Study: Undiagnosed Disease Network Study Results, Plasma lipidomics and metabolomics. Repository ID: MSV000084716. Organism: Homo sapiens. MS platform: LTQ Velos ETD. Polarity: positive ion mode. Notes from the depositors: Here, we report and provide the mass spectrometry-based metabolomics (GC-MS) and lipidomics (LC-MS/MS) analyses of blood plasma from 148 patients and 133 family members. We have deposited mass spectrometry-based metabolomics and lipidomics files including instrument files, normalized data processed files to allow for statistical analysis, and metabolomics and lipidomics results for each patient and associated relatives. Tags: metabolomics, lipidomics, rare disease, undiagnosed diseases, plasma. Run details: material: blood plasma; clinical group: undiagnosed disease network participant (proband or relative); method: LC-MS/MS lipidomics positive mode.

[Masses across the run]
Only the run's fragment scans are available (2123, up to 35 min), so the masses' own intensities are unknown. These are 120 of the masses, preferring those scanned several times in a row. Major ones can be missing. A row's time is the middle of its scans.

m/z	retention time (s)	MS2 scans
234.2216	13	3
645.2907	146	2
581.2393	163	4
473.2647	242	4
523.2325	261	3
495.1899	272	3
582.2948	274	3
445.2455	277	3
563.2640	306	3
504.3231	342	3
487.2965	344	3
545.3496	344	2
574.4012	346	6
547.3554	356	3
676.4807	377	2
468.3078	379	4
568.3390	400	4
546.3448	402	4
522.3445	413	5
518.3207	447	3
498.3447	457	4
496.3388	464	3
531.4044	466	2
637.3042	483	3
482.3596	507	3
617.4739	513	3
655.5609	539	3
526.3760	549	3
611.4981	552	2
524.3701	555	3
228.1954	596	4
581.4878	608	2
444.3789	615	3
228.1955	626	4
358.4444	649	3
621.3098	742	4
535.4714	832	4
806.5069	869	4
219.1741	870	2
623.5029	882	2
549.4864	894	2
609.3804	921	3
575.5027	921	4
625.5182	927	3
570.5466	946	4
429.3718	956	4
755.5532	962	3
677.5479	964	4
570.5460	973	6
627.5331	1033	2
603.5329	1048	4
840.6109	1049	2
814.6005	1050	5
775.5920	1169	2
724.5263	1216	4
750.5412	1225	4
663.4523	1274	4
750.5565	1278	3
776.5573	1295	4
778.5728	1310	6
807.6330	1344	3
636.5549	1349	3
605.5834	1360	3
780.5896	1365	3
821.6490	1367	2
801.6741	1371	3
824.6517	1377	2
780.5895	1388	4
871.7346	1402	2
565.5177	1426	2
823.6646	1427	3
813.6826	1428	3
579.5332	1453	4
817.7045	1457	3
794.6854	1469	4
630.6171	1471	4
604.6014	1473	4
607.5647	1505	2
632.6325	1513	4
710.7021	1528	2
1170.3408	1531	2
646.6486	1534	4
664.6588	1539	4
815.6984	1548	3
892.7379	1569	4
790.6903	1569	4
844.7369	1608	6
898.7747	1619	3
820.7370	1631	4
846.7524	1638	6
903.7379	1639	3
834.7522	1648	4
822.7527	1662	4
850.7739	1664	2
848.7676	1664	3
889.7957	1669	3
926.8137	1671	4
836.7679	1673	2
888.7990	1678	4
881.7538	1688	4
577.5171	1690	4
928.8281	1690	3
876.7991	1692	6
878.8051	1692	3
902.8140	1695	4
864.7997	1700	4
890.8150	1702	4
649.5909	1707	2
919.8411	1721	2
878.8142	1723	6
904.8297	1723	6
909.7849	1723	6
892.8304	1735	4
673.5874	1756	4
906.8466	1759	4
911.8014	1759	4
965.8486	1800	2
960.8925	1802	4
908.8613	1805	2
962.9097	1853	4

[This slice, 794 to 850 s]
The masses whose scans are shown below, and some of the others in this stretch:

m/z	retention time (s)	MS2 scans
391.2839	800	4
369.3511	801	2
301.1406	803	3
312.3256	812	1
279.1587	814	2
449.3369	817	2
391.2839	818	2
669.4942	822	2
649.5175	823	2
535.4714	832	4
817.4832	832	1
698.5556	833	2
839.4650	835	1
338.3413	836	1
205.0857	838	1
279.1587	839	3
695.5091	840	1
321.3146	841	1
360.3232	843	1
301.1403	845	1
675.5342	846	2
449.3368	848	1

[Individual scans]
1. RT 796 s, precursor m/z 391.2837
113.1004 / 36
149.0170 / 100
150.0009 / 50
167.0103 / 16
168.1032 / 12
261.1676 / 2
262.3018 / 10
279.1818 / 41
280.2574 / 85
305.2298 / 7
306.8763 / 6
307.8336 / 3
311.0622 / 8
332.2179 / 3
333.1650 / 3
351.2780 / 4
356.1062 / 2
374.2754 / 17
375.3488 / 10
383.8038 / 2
Tentative composition C24H39O4+. This scan alone may not settle the call. Much of the strong signal is not assigned to this ion.

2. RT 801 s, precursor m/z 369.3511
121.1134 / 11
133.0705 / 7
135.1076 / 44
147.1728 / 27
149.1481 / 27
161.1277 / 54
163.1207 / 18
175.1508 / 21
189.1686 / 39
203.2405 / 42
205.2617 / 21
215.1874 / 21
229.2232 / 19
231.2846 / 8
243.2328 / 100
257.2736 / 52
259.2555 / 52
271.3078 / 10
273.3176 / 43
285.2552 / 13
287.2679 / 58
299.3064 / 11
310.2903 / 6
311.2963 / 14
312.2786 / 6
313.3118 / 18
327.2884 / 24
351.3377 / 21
Ion formula C27H45+; adduct and structure open. This scan alone may not settle the call. Much of the strong signal is not assigned to this ion.

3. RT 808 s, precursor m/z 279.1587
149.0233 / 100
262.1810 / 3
Ion C16H23O4+, likely [M+H]+ of C16H22O4; structure open. Class: Benzene and substituted derivatives.
Chance of each structure for C16H22O4 [M+H]+: Dibutyl phthalate, CCCCOC(=O)c1ccccc1C(=O)OCCCC: 0.27 | Diisobutyl phthalate, CC(C)COC(=O)c1ccccc1C(=O)OCC(C)C: 0.08 | Octyl hydrogen phthalate, CCCCCCCCOC(=O)c1ccccc1C(=O)O: 0.07 | not listed: 0.58
Peak formulas, by exact mass: 149.0233 C8H5O3+

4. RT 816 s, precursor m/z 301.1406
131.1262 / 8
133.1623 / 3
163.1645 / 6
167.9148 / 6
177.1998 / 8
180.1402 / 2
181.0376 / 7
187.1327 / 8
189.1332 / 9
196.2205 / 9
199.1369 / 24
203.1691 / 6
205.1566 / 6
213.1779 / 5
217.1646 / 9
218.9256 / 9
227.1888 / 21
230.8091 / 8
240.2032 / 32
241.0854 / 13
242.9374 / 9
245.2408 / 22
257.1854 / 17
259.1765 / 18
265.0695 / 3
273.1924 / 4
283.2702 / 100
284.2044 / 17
Tentative composition C16H22NaO4+. This scan alone may not settle the call. Much of the strong signal is not assigned to this ion.

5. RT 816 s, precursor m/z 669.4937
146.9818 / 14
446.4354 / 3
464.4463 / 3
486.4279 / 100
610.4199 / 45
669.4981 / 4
Tentatively the lipid SM 30:1;O2 (C35H71N2O6P, [M+Na]+).
Peak formulas, by exact mass: 669.4981 C35H71N2NaO6P+ precursor | 610.4199 C32H62NNaO6P+ (C3H9N lost) | 486.4279 C30H57NNaO2+ | 146.9818 C2H5NaO4P+

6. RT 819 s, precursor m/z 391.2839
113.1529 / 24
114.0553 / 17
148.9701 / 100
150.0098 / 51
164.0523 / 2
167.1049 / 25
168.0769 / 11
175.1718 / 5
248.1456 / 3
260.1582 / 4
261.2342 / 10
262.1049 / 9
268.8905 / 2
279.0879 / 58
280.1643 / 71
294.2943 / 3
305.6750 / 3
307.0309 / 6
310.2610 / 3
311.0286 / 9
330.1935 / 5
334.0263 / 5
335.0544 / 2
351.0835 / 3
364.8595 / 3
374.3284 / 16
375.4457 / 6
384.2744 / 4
Tentative composition C24H39O4+. This scan alone may not settle the call. Much of the strong signal is not assigned to this ion.

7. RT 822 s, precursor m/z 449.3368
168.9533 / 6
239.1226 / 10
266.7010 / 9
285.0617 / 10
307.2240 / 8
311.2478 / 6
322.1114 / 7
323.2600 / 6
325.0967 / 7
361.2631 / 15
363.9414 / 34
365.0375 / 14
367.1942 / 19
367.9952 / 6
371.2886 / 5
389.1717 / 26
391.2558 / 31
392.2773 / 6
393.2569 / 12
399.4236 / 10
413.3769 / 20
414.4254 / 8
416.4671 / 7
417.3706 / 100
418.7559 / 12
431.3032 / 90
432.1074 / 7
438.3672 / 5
Tentative composition C26H45N2O4+. This scan alone may not settle the call. Much of the strong signal is not assigned to this ion.

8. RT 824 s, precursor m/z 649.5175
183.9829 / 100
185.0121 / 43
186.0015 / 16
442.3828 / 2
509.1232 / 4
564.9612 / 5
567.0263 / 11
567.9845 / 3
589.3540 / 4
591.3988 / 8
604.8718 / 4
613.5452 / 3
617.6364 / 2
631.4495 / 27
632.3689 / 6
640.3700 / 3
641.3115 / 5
Tentative composition C35H72N2O6P+. The selected precursor is its M+2 isotope peak.

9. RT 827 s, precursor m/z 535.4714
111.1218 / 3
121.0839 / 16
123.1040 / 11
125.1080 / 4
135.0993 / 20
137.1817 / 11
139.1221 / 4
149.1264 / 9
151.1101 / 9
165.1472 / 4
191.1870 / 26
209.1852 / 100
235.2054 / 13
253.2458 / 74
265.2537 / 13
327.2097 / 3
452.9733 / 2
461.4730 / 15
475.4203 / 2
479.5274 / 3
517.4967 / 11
Ion formula C34H63O4+; adduct and structure open. This scan alone may not settle the call. Much of the strong signal is not assigned to this ion.

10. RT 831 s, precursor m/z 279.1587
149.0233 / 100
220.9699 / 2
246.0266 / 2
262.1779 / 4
Ion C16H23O4+, likely [M+H]+ of C16H22O4; structure open. Class: Benzene and substituted derivatives.
Peak formulas, by exact mass: 149.0233 C8H5O3+

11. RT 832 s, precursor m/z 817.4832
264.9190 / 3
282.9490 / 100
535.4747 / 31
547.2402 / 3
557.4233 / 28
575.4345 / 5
Tentative composition C40H75NaO13P+.
Peak formulas, by exact mass: 282.9490 C6H4O11P+

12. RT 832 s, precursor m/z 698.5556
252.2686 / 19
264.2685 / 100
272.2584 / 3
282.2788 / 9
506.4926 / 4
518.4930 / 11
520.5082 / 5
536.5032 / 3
The fragments point to hexosylceramide: HexCer 18:1;O2/16:1, C40H75NO8, [M+H]+.
Peak formulas, by exact mass: 520.5082 C34H66NO2+ | 518.4930 C34H64NO2+ | 282.2788 C18H36NO+ | 264.2685 C18H34N+ | 252.2686 C17H34N+

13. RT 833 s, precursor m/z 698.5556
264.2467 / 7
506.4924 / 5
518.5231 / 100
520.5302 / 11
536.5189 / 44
Likely inorganic or metal-containing ion.

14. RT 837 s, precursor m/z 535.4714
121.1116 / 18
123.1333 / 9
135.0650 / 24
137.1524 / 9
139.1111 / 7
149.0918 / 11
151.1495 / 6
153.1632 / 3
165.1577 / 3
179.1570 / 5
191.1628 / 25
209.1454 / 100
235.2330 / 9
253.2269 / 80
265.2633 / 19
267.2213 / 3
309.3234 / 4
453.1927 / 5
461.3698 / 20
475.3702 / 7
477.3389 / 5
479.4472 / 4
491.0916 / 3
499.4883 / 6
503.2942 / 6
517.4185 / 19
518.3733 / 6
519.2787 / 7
Ion formula C34H63O4+; adduct and structure open. This scan alone may not settle the call. Much of the strong signal is not assigned to this ion.

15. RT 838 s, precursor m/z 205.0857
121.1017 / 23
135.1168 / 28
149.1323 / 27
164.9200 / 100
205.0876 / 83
Ion formula C12H13O3+; adduct and structure open. This scan alone may not settle the call.

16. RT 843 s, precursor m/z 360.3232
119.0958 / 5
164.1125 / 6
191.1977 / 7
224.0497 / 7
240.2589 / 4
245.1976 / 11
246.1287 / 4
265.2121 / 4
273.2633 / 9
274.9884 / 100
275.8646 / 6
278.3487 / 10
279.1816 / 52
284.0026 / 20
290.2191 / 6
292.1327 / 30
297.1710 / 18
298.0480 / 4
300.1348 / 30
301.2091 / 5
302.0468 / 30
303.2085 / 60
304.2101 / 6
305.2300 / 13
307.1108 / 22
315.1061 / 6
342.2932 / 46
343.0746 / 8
Tentative composition C22H43NNaO+. Another ion of the same compound would help confirm this. Much of the strong signal is not assigned to this ion.

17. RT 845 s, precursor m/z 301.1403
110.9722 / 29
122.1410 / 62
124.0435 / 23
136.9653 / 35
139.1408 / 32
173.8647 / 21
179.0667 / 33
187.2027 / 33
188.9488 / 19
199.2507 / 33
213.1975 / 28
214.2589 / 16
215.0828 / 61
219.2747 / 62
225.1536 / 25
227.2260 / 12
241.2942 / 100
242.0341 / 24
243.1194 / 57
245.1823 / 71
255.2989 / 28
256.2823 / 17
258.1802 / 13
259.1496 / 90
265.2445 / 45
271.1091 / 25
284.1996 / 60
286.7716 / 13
Ion formula C16H22NaO4+; adduct and structure open. Another ion of the same compound would help confirm this. Much of the strong signal is not assigned to this ion.

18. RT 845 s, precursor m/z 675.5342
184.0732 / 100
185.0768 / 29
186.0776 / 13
Tentative composition C37H74N2O6P+. The selected precursor is its M+2 isotope peak.

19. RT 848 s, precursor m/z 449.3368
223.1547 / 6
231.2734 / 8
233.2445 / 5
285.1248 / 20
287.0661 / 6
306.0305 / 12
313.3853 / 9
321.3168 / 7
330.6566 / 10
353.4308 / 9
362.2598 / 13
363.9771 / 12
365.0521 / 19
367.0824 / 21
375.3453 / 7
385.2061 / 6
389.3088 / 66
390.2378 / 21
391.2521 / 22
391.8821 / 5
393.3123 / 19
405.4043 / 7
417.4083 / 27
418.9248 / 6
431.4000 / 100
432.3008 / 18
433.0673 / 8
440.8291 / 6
Tentative composition C26H45N2O4+. Much of the strong signal is not assigned to this ion.

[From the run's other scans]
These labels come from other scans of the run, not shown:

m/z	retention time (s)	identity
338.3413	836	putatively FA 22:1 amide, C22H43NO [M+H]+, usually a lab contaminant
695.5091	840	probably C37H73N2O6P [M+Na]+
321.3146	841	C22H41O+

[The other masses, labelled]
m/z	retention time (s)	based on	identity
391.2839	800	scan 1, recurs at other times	tentatively C24H39O4+ (the spectrum may be mixed) (perhaps background, or a peak's tail)
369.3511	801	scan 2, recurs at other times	probably C27H45+ (the spectrum may be mixed) (perhaps background, or a peak's tail)
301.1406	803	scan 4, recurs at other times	tentatively C16H22NaO4+ (the spectrum may be mixed) (perhaps background, or a peak's tail)
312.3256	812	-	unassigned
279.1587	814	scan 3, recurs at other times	probably C16H22O4 [M+H]+ (perhaps background, or a peak's tail)
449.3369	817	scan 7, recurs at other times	tentatively C26H45N2O4+ (the spectrum may be mixed) (perhaps background, or a peak's tail)
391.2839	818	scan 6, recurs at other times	tentatively C24H39O4+ (the spectrum may be mixed) (perhaps background, or a peak's tail)
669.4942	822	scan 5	tentatively SM 30:1;O2, C35H71N2O6P [M+Na]+
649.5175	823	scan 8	perhaps an isotope peak of C35H72N2O6P+
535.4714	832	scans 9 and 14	probably C34H63O4+ (the spectrum may be mixed)
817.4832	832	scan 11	tentatively C40H75NaO13P+
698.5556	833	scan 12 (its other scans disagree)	HexCer 18:1;O2/16:1, C40H75NO8 [M+H]+
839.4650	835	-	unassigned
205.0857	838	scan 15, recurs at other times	probably C12H13O3+ (perhaps background, or a peak's tail)
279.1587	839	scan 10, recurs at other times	probably C16H22O4 [M+H]+ (perhaps background, or a peak's tail)
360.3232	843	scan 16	tentatively C22H43NNaO+ (the spectrum may be mixed)
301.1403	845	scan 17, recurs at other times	probably C16H22NaO4+ (the spectrum may be mixed) (perhaps background, or a peak's tail)
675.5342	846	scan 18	perhaps an isotope peak of C37H74N2O6P+
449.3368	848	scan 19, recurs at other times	tentatively C26H45N2O4+ (the spectrum may be mixed) (perhaps background, or a peak's tail)